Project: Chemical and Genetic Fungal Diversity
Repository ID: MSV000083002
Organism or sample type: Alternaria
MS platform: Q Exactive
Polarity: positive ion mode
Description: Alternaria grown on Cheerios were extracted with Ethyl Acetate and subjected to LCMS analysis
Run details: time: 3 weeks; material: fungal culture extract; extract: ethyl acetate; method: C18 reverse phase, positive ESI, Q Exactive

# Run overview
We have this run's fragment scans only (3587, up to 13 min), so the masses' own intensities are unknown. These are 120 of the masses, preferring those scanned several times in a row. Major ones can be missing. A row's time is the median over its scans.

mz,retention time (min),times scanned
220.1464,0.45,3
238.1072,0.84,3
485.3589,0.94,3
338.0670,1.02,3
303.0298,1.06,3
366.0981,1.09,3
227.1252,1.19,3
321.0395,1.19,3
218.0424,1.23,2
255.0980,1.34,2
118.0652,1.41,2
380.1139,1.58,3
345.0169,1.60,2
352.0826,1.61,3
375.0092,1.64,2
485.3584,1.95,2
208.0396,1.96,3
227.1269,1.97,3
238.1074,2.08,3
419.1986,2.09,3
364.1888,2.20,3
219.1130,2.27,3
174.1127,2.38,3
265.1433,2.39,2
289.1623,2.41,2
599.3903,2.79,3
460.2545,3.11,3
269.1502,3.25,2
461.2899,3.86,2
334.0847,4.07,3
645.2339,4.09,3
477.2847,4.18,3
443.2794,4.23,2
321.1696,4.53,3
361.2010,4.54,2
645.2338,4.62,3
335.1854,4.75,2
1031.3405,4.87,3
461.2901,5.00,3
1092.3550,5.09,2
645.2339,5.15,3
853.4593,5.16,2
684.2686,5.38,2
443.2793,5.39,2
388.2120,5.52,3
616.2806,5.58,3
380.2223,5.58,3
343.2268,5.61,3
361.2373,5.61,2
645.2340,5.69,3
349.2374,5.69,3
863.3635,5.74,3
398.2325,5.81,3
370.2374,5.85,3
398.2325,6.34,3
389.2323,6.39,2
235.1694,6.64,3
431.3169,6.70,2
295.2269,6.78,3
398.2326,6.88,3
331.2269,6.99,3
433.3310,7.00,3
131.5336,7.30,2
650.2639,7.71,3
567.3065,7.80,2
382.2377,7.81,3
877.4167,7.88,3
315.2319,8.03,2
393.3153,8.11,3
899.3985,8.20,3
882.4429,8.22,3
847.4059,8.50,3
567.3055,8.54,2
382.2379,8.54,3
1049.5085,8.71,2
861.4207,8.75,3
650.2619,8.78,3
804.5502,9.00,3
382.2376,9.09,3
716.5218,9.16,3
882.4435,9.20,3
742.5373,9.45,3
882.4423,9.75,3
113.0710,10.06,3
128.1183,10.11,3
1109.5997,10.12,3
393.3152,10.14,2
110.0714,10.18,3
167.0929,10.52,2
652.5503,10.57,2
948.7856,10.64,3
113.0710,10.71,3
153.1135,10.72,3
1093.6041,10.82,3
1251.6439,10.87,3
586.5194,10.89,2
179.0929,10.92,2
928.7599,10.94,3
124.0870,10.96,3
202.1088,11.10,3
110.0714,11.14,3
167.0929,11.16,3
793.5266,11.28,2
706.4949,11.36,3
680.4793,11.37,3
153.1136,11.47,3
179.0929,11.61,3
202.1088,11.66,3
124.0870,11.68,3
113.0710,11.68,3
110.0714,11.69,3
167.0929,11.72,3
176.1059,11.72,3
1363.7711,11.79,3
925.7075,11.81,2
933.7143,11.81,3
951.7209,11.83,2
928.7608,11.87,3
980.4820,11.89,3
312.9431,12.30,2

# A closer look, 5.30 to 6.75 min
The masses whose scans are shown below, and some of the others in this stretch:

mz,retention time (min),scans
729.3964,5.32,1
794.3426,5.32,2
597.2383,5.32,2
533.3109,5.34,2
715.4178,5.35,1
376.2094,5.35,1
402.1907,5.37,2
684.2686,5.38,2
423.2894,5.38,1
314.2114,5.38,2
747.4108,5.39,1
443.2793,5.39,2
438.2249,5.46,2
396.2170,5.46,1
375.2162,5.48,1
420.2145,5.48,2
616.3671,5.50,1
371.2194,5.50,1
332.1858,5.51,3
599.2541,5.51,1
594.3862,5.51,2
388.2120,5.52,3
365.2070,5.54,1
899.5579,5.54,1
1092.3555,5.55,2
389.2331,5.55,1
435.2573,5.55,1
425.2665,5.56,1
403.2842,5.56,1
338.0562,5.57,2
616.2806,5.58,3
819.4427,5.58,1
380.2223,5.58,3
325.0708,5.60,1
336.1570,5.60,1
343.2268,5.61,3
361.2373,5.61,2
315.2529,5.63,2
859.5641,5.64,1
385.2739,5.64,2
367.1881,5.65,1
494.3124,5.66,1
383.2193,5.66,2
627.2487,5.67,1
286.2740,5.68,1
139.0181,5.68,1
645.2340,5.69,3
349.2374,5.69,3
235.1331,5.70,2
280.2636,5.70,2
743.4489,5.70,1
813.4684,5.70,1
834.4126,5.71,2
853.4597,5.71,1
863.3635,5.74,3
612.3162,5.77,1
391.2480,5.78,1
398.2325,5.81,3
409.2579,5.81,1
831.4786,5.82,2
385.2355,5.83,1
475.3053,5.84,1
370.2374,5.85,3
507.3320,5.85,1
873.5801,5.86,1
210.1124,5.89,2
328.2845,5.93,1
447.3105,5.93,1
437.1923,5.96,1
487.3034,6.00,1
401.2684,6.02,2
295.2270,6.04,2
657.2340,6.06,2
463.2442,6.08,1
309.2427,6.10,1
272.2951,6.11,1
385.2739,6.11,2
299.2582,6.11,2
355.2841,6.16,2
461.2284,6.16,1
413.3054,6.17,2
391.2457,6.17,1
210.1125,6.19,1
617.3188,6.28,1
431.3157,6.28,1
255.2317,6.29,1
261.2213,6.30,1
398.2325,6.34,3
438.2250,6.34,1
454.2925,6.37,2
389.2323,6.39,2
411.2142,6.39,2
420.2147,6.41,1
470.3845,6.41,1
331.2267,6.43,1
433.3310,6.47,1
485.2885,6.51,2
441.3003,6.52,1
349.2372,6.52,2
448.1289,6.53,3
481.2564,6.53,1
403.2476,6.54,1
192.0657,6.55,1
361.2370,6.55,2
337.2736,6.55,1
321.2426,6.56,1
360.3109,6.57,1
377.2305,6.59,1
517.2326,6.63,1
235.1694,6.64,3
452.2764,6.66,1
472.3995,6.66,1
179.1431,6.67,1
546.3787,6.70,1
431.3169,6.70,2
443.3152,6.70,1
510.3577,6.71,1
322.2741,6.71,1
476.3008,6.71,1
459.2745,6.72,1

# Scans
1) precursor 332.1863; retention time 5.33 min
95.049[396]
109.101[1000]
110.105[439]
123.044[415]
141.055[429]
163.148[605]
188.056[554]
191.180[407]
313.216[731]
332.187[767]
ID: Ion formula C19H26NO4+; adduct and structure open. Estimated probability 0.99.
Peak formulas, by exact mass:
- m/z 332.187 C19H26NO4+ (precursor)
- m/z 191.180 C14H23+
- m/z 163.148 C12H19+
- m/z 141.055 C7H9O3+
- m/z 123.044 C7H7O2+
- m/z 109.101 C8H13+
- m/z 95.049 C6H7O+

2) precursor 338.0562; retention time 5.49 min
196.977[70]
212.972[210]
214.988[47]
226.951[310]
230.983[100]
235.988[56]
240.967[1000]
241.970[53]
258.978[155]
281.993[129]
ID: Likely inorganic or metal-containing ion. Estimated probability 0.80.

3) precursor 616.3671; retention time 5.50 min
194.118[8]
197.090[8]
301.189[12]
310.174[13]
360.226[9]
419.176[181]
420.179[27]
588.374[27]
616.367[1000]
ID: Best ion formula, uncertain: C30H51N5NaO7+.

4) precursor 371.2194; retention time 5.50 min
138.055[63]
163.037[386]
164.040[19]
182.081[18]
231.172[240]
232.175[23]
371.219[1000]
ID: C21H32NaO4+; most likely C21H32O4 as [M+Na]+. No structure assigned. Estimated probability 0.90.
Possible structures for C21H32O4 [M+Na]+ (probability):
- ACTG toxin B, CC(C)=CCC=C(C)C1CCC(C)(O)C1CC1=C(O)CCC(O)C1=O (0.06)
- CC(C)=CCCC(C)C1(O)CCC2(C)OC3=C(CC21)C(=O)C(O)CC3 (0.06)
- Tricycloalternarene I, CC(C)=CCCC(C)(O)C1CCC2(C)OC3=C(CC12)C(=O)C(O)CC3 (0.04)
- other (0.84)
Peak formulas, by exact mass:
- m/z 371.219 C21H32NaO4+ (precursor)
- m/z 231.172 C14H24NaO+
- m/z 163.037 C7H8NaO3+

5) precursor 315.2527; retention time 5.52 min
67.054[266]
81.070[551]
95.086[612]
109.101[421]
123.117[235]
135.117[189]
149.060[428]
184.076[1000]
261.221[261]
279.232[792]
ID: Neutral losses: 2 H2O to 279.232, 3 H2O to 261.221. Small ions: 123.117 C9H15+, 109.101 C8H13+, 95.086 C7H11+, 81.070 C6H9+, 67.054 C5H7+. No formula scored well. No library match.

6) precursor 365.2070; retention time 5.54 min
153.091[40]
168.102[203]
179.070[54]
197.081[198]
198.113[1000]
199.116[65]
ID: Formula candidates: C19H29N2O5+ 0.53. Top candidate: [M+H]+ of C19H28N2O5. Under C19H29N2O5+: peaks explained: 198.113 C10H16NO3+, 197.081 C10H13O4+, 179.070 C10H11O3+, 168.102 C9H14NO2+, 153.091 C9H13O2+. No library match.

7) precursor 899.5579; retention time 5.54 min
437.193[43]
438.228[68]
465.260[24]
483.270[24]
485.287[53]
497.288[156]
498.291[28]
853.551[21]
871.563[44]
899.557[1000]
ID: Neutral losses: CO to 871.563, CH2O2 to 853.551. No formula scored well. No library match.

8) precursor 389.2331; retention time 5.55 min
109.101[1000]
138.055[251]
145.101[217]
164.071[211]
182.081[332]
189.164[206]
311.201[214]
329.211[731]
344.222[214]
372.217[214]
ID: C23H33O5+; most likely C23H32O5 as [M+H]+. No structure assigned. Estimated probability 0.81. Likely class: Prenol lipids.
Peak formulas, by exact mass:
- m/z 329.211 C21H29O3+ loss of C2H4O2
- m/z 311.201 C21H27O2+ loss of C2H6O3
- m/z 189.164 C14H21+
- m/z 145.101 C11H13+
- m/z 109.101 C8H13+

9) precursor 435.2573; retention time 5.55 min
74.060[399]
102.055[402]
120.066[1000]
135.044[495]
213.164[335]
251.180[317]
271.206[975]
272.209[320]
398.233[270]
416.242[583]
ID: Small ions: 120.066 C4H10NO3+, 102.055 C4H8NO2+, 74.060 C3H8NO+. No formula scored well. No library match.

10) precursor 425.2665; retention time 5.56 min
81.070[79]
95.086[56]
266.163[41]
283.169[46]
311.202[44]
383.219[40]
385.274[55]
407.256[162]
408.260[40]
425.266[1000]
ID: C25H38NaO4+; most likely C25H38O4 as [M+Na]+. No structure assigned. Estimated probability 0.86.
Possible structures for C25H38O4 [M+Na]+ (probability):
- Oxprenoate, CCCC1CC2=CC(=O)CCC2(C)C2CCC3(C)C(CCC3(O)CCC(=O)O)C12 (0.21)
- CC(C)=CC1CC(C)C2(CCC3(C)CC4C5C(=CCC32)COC5(O)CC4(C)O)O1 (0.12)
- Drophiobolin A, CC1=CC(=O)C2C(C=O)=CCC3C(C)(CCC3(O)C(C)CCCC(C)(C)O)CC12 (0.09)
- CC(C)=CC1CC(C)C2(CCC3(C)CC4C5C(=CCC32)C(O)OC5CC4(C)O)O1 (0.08)
- CC(C)=CC1CC(C)C2(CCC3(C)CC4C(C(=O)CC4(C)O)C(CO)=CCC32)O1 (in silico) (0.03)
- other (0.47)
Peak formulas, by exact mass:
- m/z 425.266 C25H38NaO4+ (precursor)
- m/z 407.256 C25H36NaO3+ loss of H2O
- m/z 385.274 C25H37O3+ loss of HNaO
- m/z 383.219 C22H32NaO4+ loss of C3H6
- m/z 283.169 C19H23O2+
- m/z 95.086 C7H11+
- m/z 81.070 C6H9+

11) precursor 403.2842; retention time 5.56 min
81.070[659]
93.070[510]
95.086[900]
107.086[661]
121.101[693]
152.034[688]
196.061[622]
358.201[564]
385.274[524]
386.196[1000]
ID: Elutes with scan 10, and the two masses fit one molecule, C25H38O4, as [M+Na]+ there and [M+H]+ here. The ion is then C25H39O4+.
Peak formulas, by exact mass:
- m/z 385.274 C25H37O3+ loss of H2O
- m/z 121.101 C9H13+
- m/z 107.086 C8H11+
- m/z 95.086 C7H11+
- m/z 93.070 C7H9+
- m/z 81.070 C6H9+

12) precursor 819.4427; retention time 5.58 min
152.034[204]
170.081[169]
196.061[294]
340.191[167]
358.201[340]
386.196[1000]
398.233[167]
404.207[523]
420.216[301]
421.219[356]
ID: Small ions: 170.081 C8H12NO3+. No formula scored well. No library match.

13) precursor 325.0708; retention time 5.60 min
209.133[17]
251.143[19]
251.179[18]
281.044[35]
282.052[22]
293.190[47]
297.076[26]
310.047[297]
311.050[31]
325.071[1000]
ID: Likely Sterigmatocystin, COc1cc2c(c3oc4cccc(O)c4c(=O)c13)C1C=COC1O2 (C18H12O6, [M+H]+). Estimated probability 0.75. Likely class: Benzopyrans. This scan alone may not settle the call.
Possible structures for C18H12O6 [M+H]+ (probability):
- Sterigmatocystin, COc1cc2c(c3oc4cccc(O)c4c(=O)c13)C1C=COC1O2 (0.75)
- other (0.25)
Peak formulas, by exact mass:
- m/z 325.071 C18H13O6+ (precursor)
- m/z 310.047 C17H10O6+•
- m/z 297.076 C17H13O5+ loss of CO
- m/z 281.044 C16H9O5+ loss of C2H4O

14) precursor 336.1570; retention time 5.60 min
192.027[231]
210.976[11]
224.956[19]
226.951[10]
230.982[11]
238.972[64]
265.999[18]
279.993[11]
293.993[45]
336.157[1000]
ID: Ion formula C19H23NNaO3+; adduct and structure open. This ion alone may not settle the call.

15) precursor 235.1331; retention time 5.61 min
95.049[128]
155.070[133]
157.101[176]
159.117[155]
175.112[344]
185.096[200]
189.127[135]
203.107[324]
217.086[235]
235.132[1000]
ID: C14H19O3+; most likely C14H18O3 as [M+H]+. No structure assigned. Estimated probability 0.78.
Peak formulas, by exact mass:
- m/z 235.132 C14H19O3+ (precursor)
- m/z 203.107 C13H15O2+ loss of CH4O
- m/z 189.127 C13H17O+ loss of CH2O2
- m/z 185.096 C13H13O+
- m/z 175.112 C12H15O+ loss of C2H4O2
- m/z 159.117 C12H15+ loss of C2H4O3
- m/z 157.101 C12H13+ loss of C2H6O3
- m/z 155.070 C8H11O3+ loss of C6H8
- m/z 95.049 C6H7O+

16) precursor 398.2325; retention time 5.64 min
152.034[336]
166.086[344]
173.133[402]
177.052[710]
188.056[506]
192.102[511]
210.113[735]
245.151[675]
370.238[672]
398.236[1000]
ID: Neutral losses: CO to 370.238. Small ions: 173.133 C13H17+. No formula scored well. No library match.

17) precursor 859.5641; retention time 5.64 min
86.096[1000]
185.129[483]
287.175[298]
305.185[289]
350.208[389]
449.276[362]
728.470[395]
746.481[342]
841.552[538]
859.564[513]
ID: Neutral losses: H2O to 841.552. Small ions: 86.096 C5H12N+. Commonly read as 86.096 (leucine or isoleucine immonium), though other structures fit. No formula scored well. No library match.

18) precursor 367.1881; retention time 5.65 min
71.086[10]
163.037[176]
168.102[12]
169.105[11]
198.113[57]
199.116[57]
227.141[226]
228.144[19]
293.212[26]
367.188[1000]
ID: C21H28NaO4+; most likely C21H28O4 as [M+Na]+. No structure assigned. Estimated probability 0.86.
Possible structures for C21H28O4 [M+Na]+ (probability):
- CC1CC(=O)C2=C(O1)OC1(C)CCC3C(C)(C)C=CC(=O)C3(C)C1C2 (0.16)
- CC1CC2=C(CC3C(C)(CCC4C(C)(C)C=CC(=O)C43C)O2)C(=O)O1 (0.09)
- CC(C=O)=CCCC(C)C1=CCC2(C)OC3=C(CC12)C(=O)CCC3O (0.05)
- other (0.70)
Peak formulas, by exact mass:
- m/z 367.188 C21H28NaO4+ (precursor)
- m/z 227.141 C14H20NaO+
- m/z 163.037 C7H8NaO3+
- m/z 71.086 C5H11+

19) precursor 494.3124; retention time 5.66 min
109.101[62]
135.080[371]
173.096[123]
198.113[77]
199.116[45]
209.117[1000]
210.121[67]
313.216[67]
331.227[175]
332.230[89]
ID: Likely CCCCOCCOCC(O)COc1ccc(C(C)(C)c2ccc(OCC(O)CO)cc2)cc1 (C27H40O7, [M+NH4]+). Estimated probability 0.74. Likely class: Benzene and substituted derivatives.
Possible structures for C27H40O7 [M+NH4]+ (probability):
- CCCCOCCOCC(O)COc1ccc(C(C)(C)c2ccc(OCC(O)CO)cc2)cc1 (0.74)
- other (0.26)
Peak formulas, by exact mass:
- m/z 331.227 C21H31O3+
- m/z 313.216 C21H29O2+
- m/z 209.117 C12H17O3+ (piece *C(C)(C)c1ccc(OCC(O)CO)cc1)
- m/z 198.113 C10H16NO3+
- m/z 173.096 C12H13O+
- m/z 135.080 C9H11O+
- m/z 109.101 C8H13+

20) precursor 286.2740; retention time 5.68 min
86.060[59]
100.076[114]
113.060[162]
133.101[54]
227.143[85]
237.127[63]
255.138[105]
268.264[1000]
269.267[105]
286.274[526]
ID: C17H36NO2+; most likely C17H35NO2 as [M+H]+. No structure assigned. This scan alone may not settle the call. Estimated probability 0.75.
Peak formulas, by exact mass:
- m/z 286.274 C17H36NO2+ (precursor)
- m/z 268.264 C17H34NO+ loss of H2O
- m/z 133.101 C10H13+
- m/z 113.060 C6H9O2+
- m/z 100.076 C5H10NO+
- m/z 86.060 C4H8NO+

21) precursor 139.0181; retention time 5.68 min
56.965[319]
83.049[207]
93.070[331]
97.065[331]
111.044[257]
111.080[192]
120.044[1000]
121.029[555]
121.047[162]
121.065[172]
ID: Probably not a sample metabolite as such: calcium adduct ion, CaC4H7N2O+. This scan alone may not settle the call. Estimated probability 0.77.

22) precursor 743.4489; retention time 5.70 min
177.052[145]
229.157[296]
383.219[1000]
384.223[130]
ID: Best ion formula, uncertain: C44H64NaO8+. Estimated probability 0.81.
Peak formulas, by exact mass:
- m/z 383.219 C22H32NaO4+
- m/z 229.157 C14H22NaO+
- m/z 177.052 C8H10NaO3+

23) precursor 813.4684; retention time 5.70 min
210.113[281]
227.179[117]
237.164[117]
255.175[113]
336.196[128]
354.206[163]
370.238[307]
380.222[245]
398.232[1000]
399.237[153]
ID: No formula scored well. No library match.

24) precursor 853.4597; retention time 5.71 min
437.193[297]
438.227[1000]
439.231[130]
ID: Best ion formula, uncertain: C48H66N2NaO10+. This ion alone may not settle the call. Estimated probability 0.66.

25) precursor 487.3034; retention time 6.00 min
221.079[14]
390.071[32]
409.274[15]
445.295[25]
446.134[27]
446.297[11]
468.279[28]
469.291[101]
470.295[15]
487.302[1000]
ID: C27H44NaO6+; most likely C27H44O6 as [M+Na]+. No structure assigned. Estimated probability 0.97. Likely class: Prenol lipids.
Possible structures for C27H44O6 [M+Na]+ (probability):
- Ecdysone, CC(C(O)CCC(C)(C)O)C1CCC2(O)C3=CC(=O)C4CC(O)C(O)CC4(C)C3CCC12C (0.35)
- Ponasterone A, CC(C)CCC(O)C(C)(O)C1CCC2(O)C3=CC(=O)C4CC(O)C(O)CC4(C)C3CCC12C (0.05)
- other (0.60)
Peak formulas, by exact mass:
- m/z 487.302 C27H44NaO6+ (precursor)
- m/z 469.291 C27H42NaO5+ loss of H2O
- m/z 445.295 C27H41O5+
- m/z 409.274 C27H37O3+
- m/z 221.079 C10H14NaO4+

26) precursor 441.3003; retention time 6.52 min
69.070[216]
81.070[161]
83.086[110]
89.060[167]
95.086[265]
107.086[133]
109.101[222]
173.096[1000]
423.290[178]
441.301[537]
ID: C28H41O4+; most likely C28H40O4 as [M+H]+. No structure assigned. Estimated probability 0.79. Likely class: Steroids and steroid derivatives.
Peak formulas, by exact mass:
- m/z 441.301 C28H41O4+ (precursor)
- m/z 423.290 C28H39O3+ loss of H2O
- m/z 173.096 C12H13O+
- m/z 109.101 C8H13+
- m/z 107.086 C8H11+
- m/z 95.086 C7H11+
- m/z 83.086 C6H11+
- m/z 81.070 C6H9+
- m/z 69.070 C5H9+

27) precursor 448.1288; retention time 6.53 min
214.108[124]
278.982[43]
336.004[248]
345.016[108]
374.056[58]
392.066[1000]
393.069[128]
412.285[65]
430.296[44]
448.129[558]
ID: Neutral losses: C4H8 to 392.066. Formula candidates: C18H28NO8P2+ 0.62. Under C18H28NO8P2+: fragment formulas: 392.066 C14H20NO8P2+, 374.056 C14H18NO7P2+, 336.004 C10H12NO8P2+, 278.982 C8H9O7P2+, 214.108 C10H16NO4+. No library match.

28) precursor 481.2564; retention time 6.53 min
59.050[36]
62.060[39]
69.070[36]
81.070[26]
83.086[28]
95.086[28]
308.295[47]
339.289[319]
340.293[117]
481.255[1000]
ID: Ion formula C27H38NaO6+; adduct and structure open. This ion alone may not settle the call.

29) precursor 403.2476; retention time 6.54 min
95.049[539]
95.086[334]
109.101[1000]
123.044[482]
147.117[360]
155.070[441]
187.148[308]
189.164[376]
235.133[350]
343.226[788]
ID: C24H35O5+; most likely C24H34O5 as [M+H]+. No structure assigned. Estimated probability 0.79. Likely class: Prenol lipids.
Peak formulas, by exact mass:
- m/z 343.226 C22H31O3+ loss of C2H4O2
- m/z 235.133 C14H19O3+
- m/z 189.164 C14H21+
- m/z 187.148 C14H19+
- m/z 155.070 C8H11O3+
- m/z 147.117 C11H15+
- m/z 123.044 C7H7O2+
- m/z 109.101 C8H13+
- m/z 95.086 C7H11+
- m/z 95.049 C6H7O+

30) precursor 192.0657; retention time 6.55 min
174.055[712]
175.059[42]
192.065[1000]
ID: Ion formula C10H10NO3+; adduct and structure open. This scan alone may not settle the call. Estimated probability 0.98.
Peak formulas, by exact mass:
- m/z 192.065 C10H10NO3+ (precursor)
- m/z 174.055 C10H8NO2+ loss of H2O

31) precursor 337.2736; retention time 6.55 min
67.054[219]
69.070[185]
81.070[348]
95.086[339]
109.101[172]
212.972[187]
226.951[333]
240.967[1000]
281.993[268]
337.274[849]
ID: Ion formula C21H37O3+; adduct and structure open.

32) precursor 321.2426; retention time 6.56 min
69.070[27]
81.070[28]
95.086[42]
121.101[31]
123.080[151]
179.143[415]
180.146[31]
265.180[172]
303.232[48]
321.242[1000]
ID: A weak lead: FA 20:4;O, C20H32O3, [M+H]+. Estimated probability 0.53.
Peak formulas, by exact mass:
- m/z 321.242 C20H33O3+ (precursor)
- m/z 303.232 C20H31O2+ loss of H2O
- m/z 265.180 C16H25O3+ loss of C4H8
- m/z 179.143 C12H19O+
- m/z 123.080 C8H11O+
- m/z 121.101 C9H13+
- m/z 95.086 C7H11+
- m/z 81.070 C6H9+
- m/z 69.070 C5H9+

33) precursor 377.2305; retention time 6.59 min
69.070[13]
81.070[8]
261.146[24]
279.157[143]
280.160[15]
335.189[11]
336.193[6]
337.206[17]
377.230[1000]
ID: C20H34NaO5+; most likely C20H34O5 as [M+Na]+. No structure assigned. Estimated probability 0.90.
Possible structures for C20H34O5 [M+Na]+ (probability):
- CCC1OC(=O)C(C)=CC(C)C(O)C(C)CCC(=O)C(C)C(O)C1C (0.07)
- CCC1OC(=O)C(C)C(O)C(C)C(O)C(C)CCC(=O)C(C)=CC1C (0.06)
- other (0.87)
Peak formulas, by exact mass:
- m/z 377.230 C20H34NaO5+ (precursor)
- m/z 279.157 C14H24NaO4+ loss of C6H10O
- m/z 261.146 C14H22NaO3+
- m/z 81.070 C6H9+
- m/z 69.070 C5H9+

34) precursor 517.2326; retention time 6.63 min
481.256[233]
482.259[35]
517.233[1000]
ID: C27H39ClNaO6+; most likely C27H39ClO6 as [M+Na]+. No structure assigned. Estimated probability 0.83.
Peak formulas, by exact mass:
- m/z 517.233 C27H39ClNaO6+ (precursor)
- m/z 481.256 C27H38NaO6+ loss of HCl

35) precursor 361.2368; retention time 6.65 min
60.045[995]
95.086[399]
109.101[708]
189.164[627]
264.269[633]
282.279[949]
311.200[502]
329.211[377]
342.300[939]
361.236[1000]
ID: C22H33O4+; most likely C22H32O4 as [M+H]+. No structure assigned. Estimated probability 0.81.
Possible structures for C22H32O4 [M+H]+ (probability):
- Guignardone Y, COC1CC(O)C2=C(CC3C(C(C)=CCC=C(C)C)CCC3(C)O2)C1=O (0.18)
- other (0.82)
Peak formulas, by exact mass:
- m/z 361.236 C22H33O4+ (precursor)
- m/z 329.211 C21H29O3+ loss of CH4O
- m/z 311.200 C21H27O2+
- m/z 189.164 C14H21+
- m/z 109.101 C8H13+
- m/z 95.086 C7H11+

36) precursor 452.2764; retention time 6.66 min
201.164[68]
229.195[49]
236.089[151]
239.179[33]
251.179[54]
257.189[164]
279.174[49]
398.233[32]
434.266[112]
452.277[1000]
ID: C26H39NNaO4+; most likely C26H39NO4 as [M+Na]+. No structure assigned. This scan alone may not settle the call. Estimated probability 0.88.
Peak formulas, by exact mass:
- m/z 452.277 C26H39NNaO4+ (precursor)
- m/z 434.266 C26H37NNaO3+ loss of H2O
- m/z 279.174 C20H23O+
- m/z 257.189 C18H25O+
- m/z 251.179 C19H23+
- m/z 239.179 C18H23+
- m/z 236.089 C10H15NNaO4+
- m/z 229.195 C17H25+
- m/z 201.164 C15H21+

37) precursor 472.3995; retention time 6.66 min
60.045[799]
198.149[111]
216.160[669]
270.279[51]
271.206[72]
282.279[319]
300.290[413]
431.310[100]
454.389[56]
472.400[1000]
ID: A weak lead: Cer 27:1;O4, C27H53NO5, [M+H]+. Estimated probability 0.68.
Peak formulas, by exact mass:
- m/z 472.400 C27H54NO5+ (precursor)
- m/z 454.389 C27H52NO4+ loss of H2O
- m/z 300.290 C18H38NO2+
- m/z 282.279 C18H36NO+
- m/z 270.279 C17H36NO+
- m/z 216.160 C11H22NO3+
- m/z 198.149 C11H20NO2+
- m/z 60.045 C2H6NO+

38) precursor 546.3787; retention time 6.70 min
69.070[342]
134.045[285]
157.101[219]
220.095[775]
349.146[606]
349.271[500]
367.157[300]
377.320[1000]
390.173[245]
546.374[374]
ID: Small ions: 157.101 C12H13+, 69.070 C5H9+. No formula scored well. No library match.

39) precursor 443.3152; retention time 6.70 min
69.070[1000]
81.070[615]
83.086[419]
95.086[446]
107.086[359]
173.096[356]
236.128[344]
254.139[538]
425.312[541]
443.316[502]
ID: C28H43O4+; most likely C28H42O4 as [M+H]+. No structure assigned. This scan alone may not settle the call. Estimated probability 0.76.
Peak formulas, by exact mass:
- m/z 443.316 C28H43O4+ (precursor)
- m/z 173.096 C12H13O+
- m/z 107.086 C8H11+
- m/z 95.086 C7H11+
- m/z 83.086 C6H11+
- m/z 81.070 C6H9+
- m/z 69.070 C5H9+

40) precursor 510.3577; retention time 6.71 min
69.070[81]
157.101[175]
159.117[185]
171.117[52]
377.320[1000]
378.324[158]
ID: Best ion formula, uncertain: C32H48NO4+. Estimated probability 0.88.
Peak formulas, by exact mass:
- m/z 377.320 C28H41+
- m/z 171.117 C13H15+
- m/z 159.117 C12H15+
- m/z 157.101 C12H13+
- m/z 69.070 C5H9+

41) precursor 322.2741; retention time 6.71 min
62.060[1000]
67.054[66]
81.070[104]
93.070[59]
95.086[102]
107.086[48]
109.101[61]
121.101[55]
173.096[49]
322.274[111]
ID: A weak lead: NAE 18:3, C20H35NO2, [M+H]+. Estimated probability 0.97.
Peak formulas, by exact mass:
- m/z 322.274 C20H36NO2+ (precursor)
- m/z 173.096 C12H13O+
- m/z 121.101 C9H13+
- m/z 109.101 C8H13+
- m/z 107.086 C8H11+
- m/z 95.086 C7H11+
- m/z 93.070 C7H9+
- m/z 81.070 C6H9+
- m/z 67.054 C5H7+
- m/z 62.060 C2H8NO+

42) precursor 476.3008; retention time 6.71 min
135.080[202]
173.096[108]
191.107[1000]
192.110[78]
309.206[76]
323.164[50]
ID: Likely CCCCOCCOCC(O)COc1ccc(C(C)(C)c2ccc(OCC3CO3)cc2)cc1 (C27H38O6, [M+NH4]+). Estimated probability 0.78. Likely class: Benzene and substituted derivatives.
Possible structures for C27H38O6 [M+NH4]+ (probability):
- CCCCOCCOCC(O)COc1ccc(C(C)(C)c2ccc(OCC3CO3)cc2)cc1 (0.78)
- other (0.22)
Peak formulas, by exact mass:
- m/z 309.206 C18H29O4+ (piece *C(C)(C)c1ccc(OCC(O)COCCOCCCC)cc1)
- m/z 191.107 C12H15O2+ (piece *C(C)(C)c1ccc(OCC2CO2)cc1)
- m/z 173.096 C12H13O+
- m/z 135.080 C9H11O+

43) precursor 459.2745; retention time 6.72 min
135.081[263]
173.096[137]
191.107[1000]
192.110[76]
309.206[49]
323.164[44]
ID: Comes out with scan 42, and the two masses fit one molecule, C27H38O6, as [M+NH4]+ there and [M+H]+ here. Likely CCCCOCCOCC(O)COc1ccc(C(C)(C)c2ccc(OCC3CO3)cc2)cc1 (C27H38O6, [M+H]+). Estimated probability 0.71. Likely class: Benzene and substituted derivatives.
Possible structures for C27H38O6 [M+H]+ (probability):
- CCCCOCCOCC(O)COc1ccc(C(C)(C)c2ccc(OCC3CO3)cc2)cc1 (0.71)
- other (0.29)
Peak formulas, by exact mass:
- m/z 309.206 C18H29O4+ (piece *C(C)(C)c1ccc(OCC(O)COCCOCCCC)cc1)
- m/z 191.107 C12H15O2+ (piece *C(C)(C)c1ccc(OCC2CO2)cc1)
- m/z 173.096 C12H13O+
- m/z 135.081 C9H11O+

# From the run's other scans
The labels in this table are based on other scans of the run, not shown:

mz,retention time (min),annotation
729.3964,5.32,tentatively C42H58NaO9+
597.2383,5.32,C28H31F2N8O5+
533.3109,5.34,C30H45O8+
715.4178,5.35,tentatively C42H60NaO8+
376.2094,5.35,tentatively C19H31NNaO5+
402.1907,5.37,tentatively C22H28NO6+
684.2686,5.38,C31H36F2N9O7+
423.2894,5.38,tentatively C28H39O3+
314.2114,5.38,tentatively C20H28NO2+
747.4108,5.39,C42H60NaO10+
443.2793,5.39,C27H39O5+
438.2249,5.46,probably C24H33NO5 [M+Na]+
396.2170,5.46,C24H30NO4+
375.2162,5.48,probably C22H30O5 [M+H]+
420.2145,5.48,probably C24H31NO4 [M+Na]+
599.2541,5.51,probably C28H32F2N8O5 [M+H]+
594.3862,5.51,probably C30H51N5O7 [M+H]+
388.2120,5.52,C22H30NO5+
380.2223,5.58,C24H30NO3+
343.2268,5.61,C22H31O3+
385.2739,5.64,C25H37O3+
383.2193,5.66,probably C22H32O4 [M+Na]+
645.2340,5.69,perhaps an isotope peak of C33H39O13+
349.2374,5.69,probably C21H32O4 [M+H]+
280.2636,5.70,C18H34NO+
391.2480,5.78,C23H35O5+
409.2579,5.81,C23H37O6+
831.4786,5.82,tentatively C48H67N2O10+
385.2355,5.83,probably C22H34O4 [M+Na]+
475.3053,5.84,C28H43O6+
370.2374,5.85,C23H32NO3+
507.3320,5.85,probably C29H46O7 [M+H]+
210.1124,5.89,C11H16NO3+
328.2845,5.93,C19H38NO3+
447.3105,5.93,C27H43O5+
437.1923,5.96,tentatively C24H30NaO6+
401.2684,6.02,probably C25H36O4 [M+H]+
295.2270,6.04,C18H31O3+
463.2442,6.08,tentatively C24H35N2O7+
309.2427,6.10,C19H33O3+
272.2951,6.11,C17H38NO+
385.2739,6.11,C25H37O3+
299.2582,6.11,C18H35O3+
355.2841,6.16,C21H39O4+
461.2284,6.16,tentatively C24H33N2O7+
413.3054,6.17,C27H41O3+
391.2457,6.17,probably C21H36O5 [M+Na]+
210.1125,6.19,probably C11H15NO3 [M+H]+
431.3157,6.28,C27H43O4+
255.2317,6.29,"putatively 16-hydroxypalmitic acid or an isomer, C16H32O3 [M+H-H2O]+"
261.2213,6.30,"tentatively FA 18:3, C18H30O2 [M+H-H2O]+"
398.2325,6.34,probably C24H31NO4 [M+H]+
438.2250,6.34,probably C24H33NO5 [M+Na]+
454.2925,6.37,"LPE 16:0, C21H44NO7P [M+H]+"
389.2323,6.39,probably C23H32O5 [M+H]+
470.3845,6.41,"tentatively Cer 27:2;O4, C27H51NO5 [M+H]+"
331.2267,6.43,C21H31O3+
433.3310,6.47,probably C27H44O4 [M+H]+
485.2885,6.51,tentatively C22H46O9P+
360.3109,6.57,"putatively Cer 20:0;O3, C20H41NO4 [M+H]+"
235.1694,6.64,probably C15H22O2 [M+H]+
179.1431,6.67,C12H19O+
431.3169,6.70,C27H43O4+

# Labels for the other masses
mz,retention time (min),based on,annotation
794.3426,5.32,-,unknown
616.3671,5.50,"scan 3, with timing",probably [M+Na]+ of the molecule that gives 594.3862 (C30H51N5O7)
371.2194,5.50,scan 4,probably C21H32O4 [M+Na]+
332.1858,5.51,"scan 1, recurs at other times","C19H26NO4+ (perhaps background, or a peak's tail)"
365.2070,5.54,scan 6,unknown
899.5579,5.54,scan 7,unknown
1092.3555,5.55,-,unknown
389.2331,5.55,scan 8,probably C23H32O5 [M+H]+
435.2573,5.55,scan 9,unknown
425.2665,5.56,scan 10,probably C25H38O4 [M+Na]+
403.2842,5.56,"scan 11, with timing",probably [M+H]+ of the molecule that gives 425.2665 (C25H38O4)
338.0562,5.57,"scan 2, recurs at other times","probably an inorganic or metal-containing ion (perhaps background, or a peak's tail)"
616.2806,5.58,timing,probably [M+NH4]+ of the molecule that gives 599.2541 (C28H32F2N8O5)
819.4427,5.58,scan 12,unknown
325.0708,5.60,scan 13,"likely Sterigmatocystin, C18H12O6 [M+H]+"
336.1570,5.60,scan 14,probably C19H23NNaO3+
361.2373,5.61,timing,probably [M+H]+ of the molecule that gives 383.2193 (C22H32O4)
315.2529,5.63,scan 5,unknown
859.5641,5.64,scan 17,unknown
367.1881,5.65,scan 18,probably C21H28O4 [M+Na]+
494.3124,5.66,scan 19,"likely CCCCOCCOCC(O)COc1ccc(C(C)(C)c2ccc(OCC(O)CO)cc2)cc1, C27H40O7 [M+NH4]+, usually a lab contaminant"
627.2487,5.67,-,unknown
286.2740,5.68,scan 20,probably C17H35NO2 [M+H]+
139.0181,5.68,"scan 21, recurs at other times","probably a calcium adduct ion (perhaps background, or a peak's tail)"
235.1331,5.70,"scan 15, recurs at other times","probably C14H18O3 [M+H]+ (perhaps background, or a peak's tail)"
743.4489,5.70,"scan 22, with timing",probably [2M+Na]+ of the molecule that gives 383.2193 (C22H32O4)
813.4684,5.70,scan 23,unknown
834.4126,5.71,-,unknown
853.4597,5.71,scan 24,tentatively C48H66N2NaO10+
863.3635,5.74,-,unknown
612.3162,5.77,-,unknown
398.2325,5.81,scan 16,unknown
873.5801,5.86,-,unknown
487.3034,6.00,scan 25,probably C27H44O6 [M+Na]+
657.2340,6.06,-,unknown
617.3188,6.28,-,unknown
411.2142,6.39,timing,probably [M+Na]+ of the molecule that gives 389.2323 (C23H32O5)
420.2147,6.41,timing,probably [M+Na]+ of the molecule that gives 398.2325 (C24H31NO4)
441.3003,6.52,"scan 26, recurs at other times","probably C28H40O4 [M+H]+ (perhaps background, or a peak's tail)"
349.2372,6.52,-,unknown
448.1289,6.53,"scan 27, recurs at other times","unknown (perhaps background, or a peak's tail)"
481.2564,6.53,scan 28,probably C27H38NaO6+
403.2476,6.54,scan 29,probably C24H34O5 [M+H]+
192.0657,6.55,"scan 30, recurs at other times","probably C10H10NO3+ (perhaps background, or a peak's tail)"
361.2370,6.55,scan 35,probably C22H32O4 [M+H]+
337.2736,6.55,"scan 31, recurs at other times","probably C21H37O3+ (perhaps background, or a peak's tail)"
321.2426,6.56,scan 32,"tentatively FA 20:4;O, C20H32O3 [M+H]+"
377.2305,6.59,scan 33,probably C20H34O5 [M+Na]+
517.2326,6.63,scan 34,probably C27H39ClO6 [M+Na]+
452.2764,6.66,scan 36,probably C26H39NO4 [M+Na]+
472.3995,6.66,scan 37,"tentatively Cer 27:1;O4, C27H53NO5 [M+H]+"
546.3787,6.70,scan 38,unknown
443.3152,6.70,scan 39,probably C28H42O4 [M+H]+
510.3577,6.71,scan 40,tentatively C32H48NO4+
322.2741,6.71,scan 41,"tentatively NAE 18:3, C20H35NO2 [M+H]+"
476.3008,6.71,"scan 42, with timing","probably [M+NH4]+ of the molecule that gives 459.2745 (C27H38O6), usually a lab contaminant"
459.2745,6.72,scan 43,"likely CCCCOCCOCC(O)COc1ccc(C(C)(C)c2ccc(OCC3CO3)cc2)cc1, C27H38O6 [M+H]+, usually a lab contaminant"

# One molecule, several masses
- At 5.51 min, 2 masses probably come from one molecule, C28H32F2N8O5: 599.2541 [M+H]+ and 616.2806 [M+NH4]+.
- At 5.51 min, 2 masses probably come from one molecule, C30H51N5O7: 594.3862 [M+H]+ and 616.3671 [M+Na]+.
- At 5.56 min, 2 masses probably come from one molecule, C25H38O4: 425.2665 [M+Na]+ and 403.2842 [M+H]+.
- At 5.66 min, 3 masses probably come from one molecule, C22H32O4: 383.2193 [M+Na]+, 361.2373 [M+H]+ and 743.4489 [2M+Na]+.
- At 6.34 min, 2 masses probably come from one molecule, C24H31NO4: 398.2325 [M+H]+ and 420.2147 [M+Na]+.
- At 6.39 min, 2 masses probably come from one molecule, C23H32O5: 389.2323 [M+H]+ and 411.2142 [M+Na]+.
- At 6.72 min, 2 masses probably come from one molecule, likely CCCCOCCOCC(O)COc1ccc(C(C)(C)c2ccc(OCC3CO3)cc2)cc1 (C27H38O6), usually a lab contaminant: 459.2745 [M+H]+ and 476.3008 [M+NH4]+.